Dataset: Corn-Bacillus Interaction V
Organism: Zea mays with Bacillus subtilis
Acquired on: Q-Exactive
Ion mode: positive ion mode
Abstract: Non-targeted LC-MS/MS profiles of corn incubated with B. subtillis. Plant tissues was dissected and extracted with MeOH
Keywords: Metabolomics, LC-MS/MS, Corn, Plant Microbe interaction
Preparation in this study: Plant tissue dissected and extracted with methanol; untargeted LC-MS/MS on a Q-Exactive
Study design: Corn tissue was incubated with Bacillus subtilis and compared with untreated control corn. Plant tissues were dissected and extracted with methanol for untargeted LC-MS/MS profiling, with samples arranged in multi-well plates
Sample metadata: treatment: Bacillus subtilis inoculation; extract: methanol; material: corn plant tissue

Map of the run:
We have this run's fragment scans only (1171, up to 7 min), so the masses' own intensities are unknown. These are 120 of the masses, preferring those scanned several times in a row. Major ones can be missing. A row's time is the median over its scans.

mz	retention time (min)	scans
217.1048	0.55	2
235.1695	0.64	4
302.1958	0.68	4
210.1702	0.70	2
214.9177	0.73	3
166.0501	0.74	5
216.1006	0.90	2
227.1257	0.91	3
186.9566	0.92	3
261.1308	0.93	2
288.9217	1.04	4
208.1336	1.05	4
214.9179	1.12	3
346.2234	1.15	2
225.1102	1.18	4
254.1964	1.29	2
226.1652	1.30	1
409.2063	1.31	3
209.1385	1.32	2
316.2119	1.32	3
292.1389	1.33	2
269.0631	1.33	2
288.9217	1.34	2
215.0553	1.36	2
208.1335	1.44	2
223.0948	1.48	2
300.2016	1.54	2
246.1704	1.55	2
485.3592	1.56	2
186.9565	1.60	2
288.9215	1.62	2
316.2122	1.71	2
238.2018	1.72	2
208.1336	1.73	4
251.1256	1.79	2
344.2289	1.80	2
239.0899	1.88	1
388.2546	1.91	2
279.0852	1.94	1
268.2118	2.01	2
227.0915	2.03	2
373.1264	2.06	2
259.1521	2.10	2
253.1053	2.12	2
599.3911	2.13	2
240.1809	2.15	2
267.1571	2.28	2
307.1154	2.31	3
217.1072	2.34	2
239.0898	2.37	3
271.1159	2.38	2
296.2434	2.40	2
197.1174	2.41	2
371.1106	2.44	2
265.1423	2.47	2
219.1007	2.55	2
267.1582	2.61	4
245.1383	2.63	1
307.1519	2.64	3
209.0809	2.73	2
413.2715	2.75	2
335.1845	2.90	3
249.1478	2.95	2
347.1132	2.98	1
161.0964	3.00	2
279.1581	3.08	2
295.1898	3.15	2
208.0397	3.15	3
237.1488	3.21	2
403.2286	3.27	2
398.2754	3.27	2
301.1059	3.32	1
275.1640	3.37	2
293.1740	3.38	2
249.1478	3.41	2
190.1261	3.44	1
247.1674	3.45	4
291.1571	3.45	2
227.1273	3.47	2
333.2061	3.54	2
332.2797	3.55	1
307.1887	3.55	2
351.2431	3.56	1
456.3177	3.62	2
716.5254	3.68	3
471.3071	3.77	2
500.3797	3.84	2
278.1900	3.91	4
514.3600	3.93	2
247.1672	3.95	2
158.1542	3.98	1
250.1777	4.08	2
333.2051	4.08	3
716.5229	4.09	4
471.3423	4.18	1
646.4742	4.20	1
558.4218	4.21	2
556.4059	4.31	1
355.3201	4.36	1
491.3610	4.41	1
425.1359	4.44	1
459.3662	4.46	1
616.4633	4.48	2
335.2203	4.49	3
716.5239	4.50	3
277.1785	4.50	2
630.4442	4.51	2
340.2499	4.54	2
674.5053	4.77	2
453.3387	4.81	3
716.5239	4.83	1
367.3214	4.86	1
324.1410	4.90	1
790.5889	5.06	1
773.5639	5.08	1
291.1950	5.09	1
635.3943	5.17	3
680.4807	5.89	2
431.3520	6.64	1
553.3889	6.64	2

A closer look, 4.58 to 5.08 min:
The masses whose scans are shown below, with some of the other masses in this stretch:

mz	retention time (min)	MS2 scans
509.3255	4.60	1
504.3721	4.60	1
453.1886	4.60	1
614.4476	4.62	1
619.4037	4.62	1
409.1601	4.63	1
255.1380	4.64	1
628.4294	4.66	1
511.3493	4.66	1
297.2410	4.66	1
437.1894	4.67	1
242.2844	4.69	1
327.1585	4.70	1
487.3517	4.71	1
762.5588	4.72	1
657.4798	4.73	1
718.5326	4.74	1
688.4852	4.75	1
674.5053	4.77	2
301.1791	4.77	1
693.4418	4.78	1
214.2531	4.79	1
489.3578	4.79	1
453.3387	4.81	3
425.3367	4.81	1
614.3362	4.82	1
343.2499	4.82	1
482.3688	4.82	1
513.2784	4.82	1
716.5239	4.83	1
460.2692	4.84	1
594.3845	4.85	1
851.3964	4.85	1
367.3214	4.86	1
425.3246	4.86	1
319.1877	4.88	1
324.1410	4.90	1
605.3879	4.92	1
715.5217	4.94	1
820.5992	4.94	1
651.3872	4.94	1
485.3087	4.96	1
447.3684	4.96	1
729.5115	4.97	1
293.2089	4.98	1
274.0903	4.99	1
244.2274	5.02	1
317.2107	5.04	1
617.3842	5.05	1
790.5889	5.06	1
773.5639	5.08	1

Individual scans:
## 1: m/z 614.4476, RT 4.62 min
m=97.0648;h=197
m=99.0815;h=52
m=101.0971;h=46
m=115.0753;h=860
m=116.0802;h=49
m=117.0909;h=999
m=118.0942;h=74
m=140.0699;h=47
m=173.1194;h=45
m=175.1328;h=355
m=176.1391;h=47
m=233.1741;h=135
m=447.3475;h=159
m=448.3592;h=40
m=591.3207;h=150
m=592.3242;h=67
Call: Ion C30H64NO11+, likely [M+NH4]+ of C30H60O11; structure open. Class: Organooxygen compounds.
Chance of each structure for C30H60O11 [M+NH4]+:
CC(O)COC(C)COC(C)COC(C)COC(C)COC(C)COC(C)COC(C)COC(C)COCC1CO1 (in silico), p=0.14
CC(CO)OCC(C)OCC(C)OCC(C)OCC(C)OCC(C)OCC(C)OCC(C)OCC(C)OCC1CO1 (in silico), p=0.03
not listed, p=0.83
Annotated peaks:
97.0648 C6H9O+
99.0815 C6H11O+
101.0971 C6H13O+
115.0753 C6H11O2+
117.0909 C6H13O2+
175.1328 C9H19O3+
233.1741 C12H25O4+

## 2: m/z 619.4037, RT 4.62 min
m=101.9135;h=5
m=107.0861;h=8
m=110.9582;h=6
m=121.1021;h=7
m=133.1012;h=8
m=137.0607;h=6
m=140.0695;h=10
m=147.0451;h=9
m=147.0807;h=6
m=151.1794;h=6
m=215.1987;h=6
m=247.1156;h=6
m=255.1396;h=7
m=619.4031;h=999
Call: Elutes with scan 1, and together they fit one molecule, C30H60O11, as [M+NH4]+ there and [M+Na]+ here. That would make the ion C30H60NaO11+.
Annotated peaks:
107.0861 C8H11+
121.1021 C9H13+
133.1012 C10H13+
137.0607 C8H9O2+
147.0451 C9H7O2+
147.0807 C10H11O+
247.1156 C9H20NaO6+
255.1396 C17H19O2+
619.4031 C30H60NaO11+ precursor

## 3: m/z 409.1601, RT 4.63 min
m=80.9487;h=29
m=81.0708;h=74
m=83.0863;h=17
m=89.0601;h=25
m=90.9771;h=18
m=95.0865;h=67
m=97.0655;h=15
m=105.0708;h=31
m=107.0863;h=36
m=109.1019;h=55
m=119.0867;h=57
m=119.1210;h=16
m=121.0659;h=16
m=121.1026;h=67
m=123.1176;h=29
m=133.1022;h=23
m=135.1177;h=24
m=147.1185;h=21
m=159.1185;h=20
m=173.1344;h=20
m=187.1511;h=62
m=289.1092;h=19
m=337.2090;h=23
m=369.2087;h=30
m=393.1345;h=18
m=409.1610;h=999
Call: Tentative composition C22H26NaO6+. This scan alone may not settle the call.

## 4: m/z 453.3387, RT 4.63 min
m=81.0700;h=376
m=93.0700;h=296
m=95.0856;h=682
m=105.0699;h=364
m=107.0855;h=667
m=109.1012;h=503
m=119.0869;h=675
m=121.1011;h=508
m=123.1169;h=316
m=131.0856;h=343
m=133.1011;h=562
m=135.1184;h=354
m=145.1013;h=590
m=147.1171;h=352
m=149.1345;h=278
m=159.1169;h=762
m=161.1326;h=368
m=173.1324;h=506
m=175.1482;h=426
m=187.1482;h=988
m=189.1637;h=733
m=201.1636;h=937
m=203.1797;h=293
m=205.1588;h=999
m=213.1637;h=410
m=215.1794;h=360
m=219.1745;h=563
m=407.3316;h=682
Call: Tentative composition C30H45O3+. Another ion of the same compound would help confirm this.
Annotated peaks:
81.0700 C6H9+
93.0700 C7H9+
95.0856 C7H11+
105.0699 C8H9+
107.0855 C8H11+
109.1012 C8H13+
121.1011 C9H13+
123.1169 C9H15+
131.0856 C10H11+
133.1011 C10H13+
145.1013 C11H13+
147.1171 C11H15+
159.1169 C12H15+
161.1326 C12H17+
173.1324 C13H17+
175.1482 C13H19+
187.1482 C14H19+
189.1637 C14H21+
201.1636 C15H21+
203.1797 C15H23+
205.1588 C14H21O+
213.1637 C16H21+
215.1794 C16H23+
219.1745 C15H23O+
407.3316 C29H43O+ loss of CH2O2

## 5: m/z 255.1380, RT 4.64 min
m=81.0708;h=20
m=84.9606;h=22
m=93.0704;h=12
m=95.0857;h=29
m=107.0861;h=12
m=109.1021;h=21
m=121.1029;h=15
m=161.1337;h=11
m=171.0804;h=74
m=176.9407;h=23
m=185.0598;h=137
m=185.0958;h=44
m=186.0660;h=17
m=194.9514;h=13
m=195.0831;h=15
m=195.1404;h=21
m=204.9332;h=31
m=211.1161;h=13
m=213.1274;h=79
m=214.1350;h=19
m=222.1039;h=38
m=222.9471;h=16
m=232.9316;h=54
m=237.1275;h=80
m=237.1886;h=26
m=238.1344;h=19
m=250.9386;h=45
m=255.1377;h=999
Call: Tentative composition C17H19O2+.
Annotated peaks:
81.0708 C6H9+ loss of C11H10O2
93.0704 C7H9+ loss of C10H10O2
95.0857 C7H11+ loss of C10H8O2
107.0861 C8H11+ loss of C9H8O2
109.1021 C8H13+ loss of C9H6O2
171.0804 C12H11O+ loss of C5H8O
185.0598 C12H9O2+ loss of C5H10
185.0958 C13H13O+ loss of C4H6O
213.1274 C15H17O+ loss of C2H2O
214.1350 C15H18O+•
222.1039 C16H14O+•
237.1275 C17H17O+ loss of H2O
238.1344 C17H18O+•
255.1377 C17H19O2+ precursor

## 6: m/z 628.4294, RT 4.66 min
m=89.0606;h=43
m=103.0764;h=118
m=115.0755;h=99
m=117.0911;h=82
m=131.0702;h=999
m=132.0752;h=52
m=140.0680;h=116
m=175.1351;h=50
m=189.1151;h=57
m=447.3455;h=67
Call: Ion C30H62NO12+, likely [M+NH4]+ of C30H58O12; structure open.
Annotated peaks:
89.0606 C4H9O2+
103.0764 C5H11O2+
115.0755 C6H11O2+
117.0911 C6H13O2+
131.0702 C6H11O3+
447.3455 C28H47O4+

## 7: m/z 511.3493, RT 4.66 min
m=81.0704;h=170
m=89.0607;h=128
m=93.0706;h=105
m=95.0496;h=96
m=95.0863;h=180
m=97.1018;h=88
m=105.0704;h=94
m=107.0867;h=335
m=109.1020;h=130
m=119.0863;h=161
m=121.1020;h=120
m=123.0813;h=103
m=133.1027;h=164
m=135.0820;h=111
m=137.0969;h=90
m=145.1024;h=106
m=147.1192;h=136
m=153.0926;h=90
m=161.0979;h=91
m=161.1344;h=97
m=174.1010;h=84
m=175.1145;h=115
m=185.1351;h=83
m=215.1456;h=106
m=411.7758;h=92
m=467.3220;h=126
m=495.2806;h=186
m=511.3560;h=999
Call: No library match. No formula scored well. By mass alone: 137.0969 C9H13O+, 123.0813 C8H11O+, 121.1020 C9H13+, 119.0863 C9H11+, 109.1020 C8H13+, 105.0704 C8H9+, 97.1018 C7H13+, 95.0863 C7H11+, 95.0496 C6H7O+, 93.0706 C7H9+, 89.0607 C4H9O2+, 81.0704 C6H9+. Possible markers: 89.0607 (polyethylene glycol unit).

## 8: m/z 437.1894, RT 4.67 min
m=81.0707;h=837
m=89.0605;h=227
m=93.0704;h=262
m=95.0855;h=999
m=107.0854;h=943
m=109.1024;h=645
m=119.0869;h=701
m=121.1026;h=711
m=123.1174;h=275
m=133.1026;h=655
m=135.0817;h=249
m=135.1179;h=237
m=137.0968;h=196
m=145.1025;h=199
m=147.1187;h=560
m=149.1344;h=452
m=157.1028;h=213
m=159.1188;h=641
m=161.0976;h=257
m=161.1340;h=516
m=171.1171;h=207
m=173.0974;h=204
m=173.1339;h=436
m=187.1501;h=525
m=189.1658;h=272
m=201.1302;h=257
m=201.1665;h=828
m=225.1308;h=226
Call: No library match. No formula scored well. By mass alone: 171.1171 C13H15+, 137.0968 C9H13O+, 135.1179 C10H15+, 123.1174 C9H15+, 107.0854 C8H11+, 95.0855 C7H11+, 93.0704 C7H9+, 89.0605 C4H9O2+, 81.0707 C6H9+. Possible markers: 89.0605 (polyethylene glycol unit).

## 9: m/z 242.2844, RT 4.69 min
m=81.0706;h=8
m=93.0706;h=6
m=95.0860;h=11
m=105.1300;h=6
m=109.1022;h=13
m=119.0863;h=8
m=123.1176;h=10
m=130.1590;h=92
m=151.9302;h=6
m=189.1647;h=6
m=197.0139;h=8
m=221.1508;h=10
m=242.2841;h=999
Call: Composition C16H36N+; not identified further. Class: Organonitrogen compounds.
Annotated peaks:
130.1590 C8H20N+ loss of C8H16
242.2841 C16H36N+ precursor

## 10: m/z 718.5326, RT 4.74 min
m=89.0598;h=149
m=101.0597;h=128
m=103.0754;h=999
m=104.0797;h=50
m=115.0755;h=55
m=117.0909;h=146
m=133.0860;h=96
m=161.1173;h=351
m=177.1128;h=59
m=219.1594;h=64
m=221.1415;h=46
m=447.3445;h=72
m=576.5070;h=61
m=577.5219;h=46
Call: Ion C35H76NO13+, likely [M+NH4]+ of C35H72O13; structure open.
Chance of each structure for C35H72O13 [M+NH4]+:
CC(O)COC(C)COC(C)COC(C)COC(C)COC(C)COC(C)COC(C)COC(C)COC(C)COC(C)COCCO (in silico), p=0.13
CC(CO)OCC(C)OCC(C)OCC(C)OCC(C)OCC(C)OCC(C)OCC(C)OCC(C)OCC(C)OCC(C)OCCO (in silico), p=0.05
not listed, p=0.82
Annotated peaks:
89.0598 C4H9O2+
101.0597 C5H9O2+
103.0754 C5H11O2+
115.0755 C6H11O2+
117.0909 C6H13O2+
133.0860 C6H13O3+
161.1173 C8H17O3+
177.1128 C8H17O4+
219.1594 C11H23O4+

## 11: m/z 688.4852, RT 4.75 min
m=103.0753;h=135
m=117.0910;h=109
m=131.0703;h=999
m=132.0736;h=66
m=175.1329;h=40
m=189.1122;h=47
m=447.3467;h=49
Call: Ion C33H70NO13+, likely [M+NH4]+ of C33H66O13; structure open.
Chance of each structure for C33H66O13 [M+NH4]+:
CC(O)COC(C)COC(C)COC(C)COC(C)COC(C)COC(C)COC(C)COC(C)COC(C)COC(C)C(=O)O (in silico), p=0.12
CC(O)COC(C)COC(C)COC(C)COC(C)COC(C)COC(C)COC(C)COC(C)COC(C)COCCC(=O)O, p=0.06
not listed, p=0.82
Annotated peaks:
103.0753 C5H11O2+
117.0910 C6H13O2+
131.0703 C6H11O3+
175.1329 C9H19O3+
189.1122 C9H17O4+

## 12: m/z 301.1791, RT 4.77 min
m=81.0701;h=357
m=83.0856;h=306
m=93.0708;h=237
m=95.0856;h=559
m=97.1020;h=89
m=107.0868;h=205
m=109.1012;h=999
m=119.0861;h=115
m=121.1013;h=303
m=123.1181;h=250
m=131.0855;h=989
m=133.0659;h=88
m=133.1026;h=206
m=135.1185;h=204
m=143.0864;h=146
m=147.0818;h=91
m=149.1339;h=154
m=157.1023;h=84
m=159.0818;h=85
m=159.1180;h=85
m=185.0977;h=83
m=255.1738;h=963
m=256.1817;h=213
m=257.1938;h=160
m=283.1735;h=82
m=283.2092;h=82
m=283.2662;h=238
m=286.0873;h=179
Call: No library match. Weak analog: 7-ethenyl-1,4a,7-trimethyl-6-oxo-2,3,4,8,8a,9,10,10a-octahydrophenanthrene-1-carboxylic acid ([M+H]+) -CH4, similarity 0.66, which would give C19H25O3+. Tentative formulas, best first: C19H25O3+ 0.83. If C19H25O3+: fragments: 255.1738 C18H23O+, 143.0864 C11H11+, 133.0659 C9H9O+, 131.0855 C10H11+, 121.1013 C9H13+, 119.0861 C9H11+, 109.1012 C8H13+, 97.1020 C7H13+, 95.0856 C7H11+, 93.0708 C7H9+, 83.0856 C6H11+, 81.0701 C6H9+. Mass differences fit CH2O2 to 255.1738.

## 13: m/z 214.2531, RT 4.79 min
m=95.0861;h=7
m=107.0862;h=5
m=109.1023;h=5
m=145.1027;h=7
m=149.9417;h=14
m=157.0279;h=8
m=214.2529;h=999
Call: Tentative composition C14H32N+.

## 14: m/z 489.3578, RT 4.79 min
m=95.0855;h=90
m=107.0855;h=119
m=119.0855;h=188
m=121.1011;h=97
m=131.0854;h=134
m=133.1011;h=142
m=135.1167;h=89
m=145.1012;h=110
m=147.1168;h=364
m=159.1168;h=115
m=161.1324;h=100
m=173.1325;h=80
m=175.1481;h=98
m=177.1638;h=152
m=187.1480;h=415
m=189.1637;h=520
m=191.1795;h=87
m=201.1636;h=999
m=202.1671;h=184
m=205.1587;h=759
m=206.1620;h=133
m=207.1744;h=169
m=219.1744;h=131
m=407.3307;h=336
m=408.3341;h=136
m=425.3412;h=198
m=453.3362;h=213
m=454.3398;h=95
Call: Putatively euscaphic acid (C30H48O5, [M+H]+): CC1CCC2(C(=O)O)CCC3(C)C(=CCC4C5(C)CC(O)C(O)C(C)(C)C5CCC43C)C2C1(C)O Ambiguous: arjunic acid (CC1(C)CCC2(C(=O)O)CCC3(C)C(=CCC4C5(C)CC(O)C(O)C(C)(C)C5CCC43C)C2C1O) fits too. (Lipids and lipid-like molecules > Prenol lipids).
Annotated peaks:
107.0855 C8H11+
119.0855 C9H11+
121.1011 C9H13+
131.0854 C10H11+
133.1011 C10H13+
135.1167 C10H15+
145.1012 C11H13+
147.1168 C11H15+
159.1168 C12H15+
161.1324 C12H17+
173.1325 C13H17+
175.1481 C13H19+
177.1638 C13H21+
187.1480 C14H19+
189.1637 C14H21+
191.1795 C14H23+
201.1636 C15H21+
205.1587 C14H21O+
207.1744 C14H23O+
219.1744 C15H23O+
407.3307 C29H43O+
425.3412 C29H45O2+ loss of CH2O2 + H2O

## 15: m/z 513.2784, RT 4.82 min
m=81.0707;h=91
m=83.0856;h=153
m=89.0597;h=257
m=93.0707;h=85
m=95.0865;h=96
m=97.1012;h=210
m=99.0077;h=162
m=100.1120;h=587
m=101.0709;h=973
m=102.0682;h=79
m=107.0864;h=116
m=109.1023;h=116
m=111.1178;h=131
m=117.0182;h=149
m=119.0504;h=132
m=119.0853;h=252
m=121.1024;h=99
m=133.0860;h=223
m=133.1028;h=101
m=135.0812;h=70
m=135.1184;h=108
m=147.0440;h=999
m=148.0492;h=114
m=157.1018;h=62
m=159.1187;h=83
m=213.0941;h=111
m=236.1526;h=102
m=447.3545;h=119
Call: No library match. No formula scored well. By mass alone: 157.1018 C12H13+, 135.0812 C9H11O+, 119.0853 C9H11+, 111.1178 C8H15+, 109.1023 C8H13+, 107.0864 C8H11+, 101.0709 C4H9N2O+, 100.1120 C6H14N+, 99.0077 C4H3O3+, 97.1012 C7H13+, 95.0865 C7H11+, 93.0707 C7H9+, 89.0597 C4H9O2+, 83.0856 C6H11+, 81.0707 C6H9+. Possible markers: 89.0597 (polyethylene glycol unit).

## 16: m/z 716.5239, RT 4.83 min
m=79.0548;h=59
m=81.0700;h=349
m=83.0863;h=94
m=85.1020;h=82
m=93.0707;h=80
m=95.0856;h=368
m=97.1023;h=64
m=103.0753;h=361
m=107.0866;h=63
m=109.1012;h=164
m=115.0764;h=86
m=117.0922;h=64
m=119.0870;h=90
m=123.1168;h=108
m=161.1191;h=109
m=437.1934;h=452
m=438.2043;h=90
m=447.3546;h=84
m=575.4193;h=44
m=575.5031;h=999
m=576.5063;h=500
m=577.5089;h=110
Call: Lipid: PE 34:2 (C39H74NO8P, [M+H]+). Sum composition; the individual chains are not resolved.
Annotated peaks:
79.0548 C6H7+
81.0700 C6H9+
83.0863 C6H11+
85.1020 C6H13+
93.0707 C7H9+
95.0856 C7H11+
97.1023 C7H13+
103.0753 C5H11O2+
107.0866 C8H11+
109.1012 C8H13+
115.0764 C6H11O2+
123.1168 C9H15+
161.1191 C11H15N+•
575.5031 C37H67O4+ loss of C2H8NO4P

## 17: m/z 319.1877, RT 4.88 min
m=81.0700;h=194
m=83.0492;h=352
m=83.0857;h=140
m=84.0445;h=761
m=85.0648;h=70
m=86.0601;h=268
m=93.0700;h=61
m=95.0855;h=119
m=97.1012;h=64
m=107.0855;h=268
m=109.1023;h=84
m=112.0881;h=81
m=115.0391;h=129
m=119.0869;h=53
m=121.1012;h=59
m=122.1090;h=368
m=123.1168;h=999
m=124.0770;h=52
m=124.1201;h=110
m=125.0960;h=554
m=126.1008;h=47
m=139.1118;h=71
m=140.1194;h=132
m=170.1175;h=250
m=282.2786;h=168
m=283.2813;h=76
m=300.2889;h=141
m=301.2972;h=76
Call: Ion C14H27N2O6+, likely [M+NH4]+ of C14H23NO6; structure open. Another ion of the same compound would help confirm this.
Annotated peaks:
81.0700 C6H9+
83.0492 C5H7O+
83.0857 C6H11+
84.0445 C4H6NO+
85.0648 C5H9O+
86.0601 C4H8NO+
93.0700 C7H9+
95.0855 C7H11+
97.1012 C7H13+
107.0855 C8H11+
115.0391 C5H7O3+
121.1012 C9H13+ loss of C5H14N2O6
123.1168 C9H15+ loss of C5H12N2O6
125.0960 C8H13O+ loss of C6H14N2O5
139.1118 C9H15O+ loss of C5H12N2O5
170.1175 C9H16NO2+ loss of C5H11NO4

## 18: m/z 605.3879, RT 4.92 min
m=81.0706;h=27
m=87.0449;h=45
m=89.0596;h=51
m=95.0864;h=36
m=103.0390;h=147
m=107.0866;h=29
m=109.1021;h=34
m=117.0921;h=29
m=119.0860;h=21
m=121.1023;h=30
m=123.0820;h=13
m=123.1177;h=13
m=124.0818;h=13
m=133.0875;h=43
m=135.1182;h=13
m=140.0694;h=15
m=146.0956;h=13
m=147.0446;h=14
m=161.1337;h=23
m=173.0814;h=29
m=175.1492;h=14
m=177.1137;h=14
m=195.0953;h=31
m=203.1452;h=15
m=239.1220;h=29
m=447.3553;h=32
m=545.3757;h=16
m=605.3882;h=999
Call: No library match. No formula scored well. By mass alone: 123.1177 C9H15+, 119.0860 C9H11+, 117.0921 C6H13O2+, 109.1021 C8H13+, 107.0866 C8H11+, 103.0390 C4H7O3+, 95.0864 C7H11+, 89.0596 C4H9O2+, 87.0449 C4H7O2+, 81.0706 C6H9+. Possible markers: 89.0596 (polyethylene glycol unit).

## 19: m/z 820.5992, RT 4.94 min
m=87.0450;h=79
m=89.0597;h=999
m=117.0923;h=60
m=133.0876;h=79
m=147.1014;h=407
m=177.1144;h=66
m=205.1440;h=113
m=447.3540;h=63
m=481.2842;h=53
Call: Ion C40H86NO15+, likely [M+NH4]+ of C40H82O15; structure open.
Chance of each structure for C40H82O15 [M+NH4]+:
CC(CO)OCC(C)OCC(C)OCC(C)OCC(C)OCC(C)OCC(C)OCC(C)OCC(C)OCC(C)OCC(C)OCC(C)OCCOCCO (in silico), p=0.09
CC(O)COC(C)COC(C)COC(C)COC(C)COC(C)COC(C)COC(C)COC(C)COC(C)COC(C)COC(C)COCCOCCO (in silico), p=0.03
not listed, p=0.88
Annotated peaks:
87.0450 C4H7O2+
89.0597 C4H9O2+
147.1014 C7H15O3+
205.1440 C10H21O4+

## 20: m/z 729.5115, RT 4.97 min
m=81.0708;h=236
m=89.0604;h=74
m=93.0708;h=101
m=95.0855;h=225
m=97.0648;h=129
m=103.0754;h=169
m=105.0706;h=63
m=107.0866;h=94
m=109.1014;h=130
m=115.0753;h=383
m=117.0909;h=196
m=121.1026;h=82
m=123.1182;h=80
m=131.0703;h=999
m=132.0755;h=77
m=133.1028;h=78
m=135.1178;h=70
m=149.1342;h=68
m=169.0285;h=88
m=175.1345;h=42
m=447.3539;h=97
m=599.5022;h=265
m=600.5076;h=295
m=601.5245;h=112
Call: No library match. No formula scored well. By mass alone: 135.1178 C10H15+, 109.1014 C8H13+, 107.0866 C8H11+, 105.0706 C8H9+, 95.0855 C7H11+, 93.0708 C7H9+, 89.0604 C4H9O2+, 81.0708 C6H9+.

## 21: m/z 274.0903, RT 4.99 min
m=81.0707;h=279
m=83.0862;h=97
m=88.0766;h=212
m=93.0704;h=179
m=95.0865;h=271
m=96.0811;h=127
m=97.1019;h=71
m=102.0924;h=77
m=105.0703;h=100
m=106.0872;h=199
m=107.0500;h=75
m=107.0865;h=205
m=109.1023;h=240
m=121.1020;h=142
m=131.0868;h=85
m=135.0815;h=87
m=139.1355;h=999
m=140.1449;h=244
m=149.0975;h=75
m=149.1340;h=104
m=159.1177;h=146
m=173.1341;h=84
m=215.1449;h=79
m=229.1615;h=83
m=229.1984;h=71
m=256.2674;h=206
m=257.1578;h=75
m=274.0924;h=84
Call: Tentative composition C9H17NNaO7+. This spectrum alone may not be enough to confirm it.
Chance of each structure for C9H17NO7 [M+Na]+:
CC(NC(C=O)C(O)C(O)C(O)CO)C(=O)O, p=0.44
not listed, p=0.56
Annotated peaks:
81.0707 C6H9+ loss of C3H8NNaO7
83.0862 C6H11+ loss of C3H6NNaO7
88.0766 C4H10NO+ loss of C5H7NaO6
93.0704 C7H9+
95.0865 C7H11+ loss of C2H6NNaO7
96.0811 C6H10N+ loss of C3H7NaO7
97.1019 C7H13+ loss of C2H4NNaO7
102.0924 C5H12NO+ loss of C4H5NaO6
105.0703 C8H9+
106.0872 C4H12NO2+ loss of C5H5NaO5
107.0500 C7H7O+
107.0865 C8H11+
109.1023 C8H13+ loss of CH4NNaO7
135.0815 C9H11O+
274.0924 C9H17NNaO7+ precursor

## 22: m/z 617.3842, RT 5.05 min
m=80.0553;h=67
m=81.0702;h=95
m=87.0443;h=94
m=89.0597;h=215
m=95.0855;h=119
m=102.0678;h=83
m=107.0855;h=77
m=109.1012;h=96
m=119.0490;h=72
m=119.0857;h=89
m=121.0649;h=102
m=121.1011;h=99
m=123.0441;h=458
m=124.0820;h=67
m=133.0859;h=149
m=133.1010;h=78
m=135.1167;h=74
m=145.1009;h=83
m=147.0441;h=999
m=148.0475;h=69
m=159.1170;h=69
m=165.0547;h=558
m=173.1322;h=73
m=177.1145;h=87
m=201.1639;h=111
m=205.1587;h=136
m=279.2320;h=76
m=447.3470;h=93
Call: Tentative composition C39H53O6+.
Annotated peaks:
81.0702 C6H9+
87.0443 C4H7O2+
95.0855 C7H11+
107.0855 C8H11+
109.1012 C8H13+
119.0490 C8H7O+
119.0857 C9H11+
121.0649 C8H9O+
121.1011 C9H13+
123.0441 C7H7O2+
133.1010 C10H13+
135.1167 C10H15+
145.1009 C11H13+
147.0441 C9H7O2+
159.1170 C12H15+
165.0547 C9H9O3+
173.1322 C13H17+
201.1639 C15H21+
205.1587 C14H21O+
279.2320 C18H31O2+
447.3470 C28H47O4+ loss of C11H6O2

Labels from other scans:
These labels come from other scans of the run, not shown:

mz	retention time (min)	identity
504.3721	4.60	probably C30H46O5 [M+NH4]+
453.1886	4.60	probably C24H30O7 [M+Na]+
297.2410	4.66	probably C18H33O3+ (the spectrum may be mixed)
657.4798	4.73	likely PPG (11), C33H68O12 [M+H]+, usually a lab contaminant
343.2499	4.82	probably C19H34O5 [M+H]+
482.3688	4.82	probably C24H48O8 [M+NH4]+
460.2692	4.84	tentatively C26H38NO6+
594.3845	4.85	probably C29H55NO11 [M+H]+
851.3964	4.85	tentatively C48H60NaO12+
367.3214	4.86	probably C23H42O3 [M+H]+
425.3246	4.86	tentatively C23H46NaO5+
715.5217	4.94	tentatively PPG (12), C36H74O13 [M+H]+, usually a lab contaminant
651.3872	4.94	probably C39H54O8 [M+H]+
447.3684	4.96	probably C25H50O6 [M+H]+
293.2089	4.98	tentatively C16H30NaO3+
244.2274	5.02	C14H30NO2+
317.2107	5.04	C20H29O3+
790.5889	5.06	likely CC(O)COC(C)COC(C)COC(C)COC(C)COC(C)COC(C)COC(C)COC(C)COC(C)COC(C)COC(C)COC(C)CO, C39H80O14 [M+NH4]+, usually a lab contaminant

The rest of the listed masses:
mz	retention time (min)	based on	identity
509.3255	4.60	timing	probably [M+Na]+ of the molecule that gives 504.3721 (C30H46O5)
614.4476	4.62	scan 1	probably C30H60O11 [M+NH4]+
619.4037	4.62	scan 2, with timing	probably [M+Na]+ of the molecule that gives 614.4476 (C30H60O11)
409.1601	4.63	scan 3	tentatively C22H26NaO6+
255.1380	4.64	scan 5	tentatively C17H19O2+
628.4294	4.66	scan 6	probably C30H58O12 [M+NH4]+
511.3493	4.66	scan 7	unknown
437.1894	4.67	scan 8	unknown
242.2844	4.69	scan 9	C16H36N+
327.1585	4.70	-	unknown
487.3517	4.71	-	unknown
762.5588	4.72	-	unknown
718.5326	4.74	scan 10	probably C35H72O13 [M+NH4]+
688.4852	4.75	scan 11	probably C33H66O13 [M+NH4]+
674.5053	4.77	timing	probably [M+NH4]+ of the molecule that gives 657.4798 (likely PPG (11)), usually a lab contaminant
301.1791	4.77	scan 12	unknown
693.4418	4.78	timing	probably [M+Na]+ of the molecule that gives 688.4852 (C33H66O13)
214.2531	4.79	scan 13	tentatively C14H32N+
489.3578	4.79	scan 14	putatively euscaphic acid or an isomer, C30H48O5 [M+H]+
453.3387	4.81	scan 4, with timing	probably [M+H-2H2O]+ of the molecule that gives 489.3578 (putatively euscaphic acid or an isomer)
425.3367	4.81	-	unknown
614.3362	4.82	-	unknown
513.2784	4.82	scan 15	unknown
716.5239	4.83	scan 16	PE 34:2, C39H74NO8P [M+H]+
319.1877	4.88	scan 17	probably C14H23NO6 [M+NH4]+
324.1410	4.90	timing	probably [M+Na]+ of the molecule that gives 319.1877 (C14H23NO6)
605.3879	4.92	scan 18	unknown
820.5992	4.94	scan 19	probably C40H82O15 [M+NH4]+
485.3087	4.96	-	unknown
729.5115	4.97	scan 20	unknown
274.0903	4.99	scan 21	tentatively C9H17NNaO7+
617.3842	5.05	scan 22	tentatively C39H53O6+
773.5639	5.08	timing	probably [M+H]+ of the molecule that gives 790.5889 (C39H80O14), usually a lab contaminant

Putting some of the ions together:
- At 4.60 min, 2 masses probably come from one molecule, C30H46O5: 504.3721 [M+NH4]+ and 509.3255 [M+Na]+.
- At 4.62 min, 2 masses probably come from one molecule, C30H60O11: 614.4476 [M+NH4]+ and 619.4037 [M+Na]+.
- At 4.73 min, 2 masses probably come from one molecule, likely PPG (11) (C33H68O12), usually a lab contaminant: 657.4798 [M+H]+ and 674.5053 [M+NH4]+.
- At 4.75 min, 2 masses probably come from one molecule, C33H66O13: 688.4852 [M+NH4]+ and 693.4418 [M+Na]+.
- At 4.79 min, 2 masses probably come from one molecule, putatively euscaphic acid or an isomer (C30H48O5): 489.3578 [M+H]+ and 453.3387 [M+H-2H2O]+.
- At 4.88 min, 2 masses probably come from one molecule, C14H23NO6: 319.1877 [M+NH4]+ and 324.1410 [M+Na]+.
- At 5.06 min, 2 masses probably come from one molecule, likely CC(O)COC(C)COC(C)COC(C)COC(C)COC(C)COC(C)COC(C)COC(C)COC(C)COC(C)COC(C)COC(C)CO (C39H80O14), usually a lab contaminant: 790.5889 [M+NH4]+ and 773.5639 [M+H]+.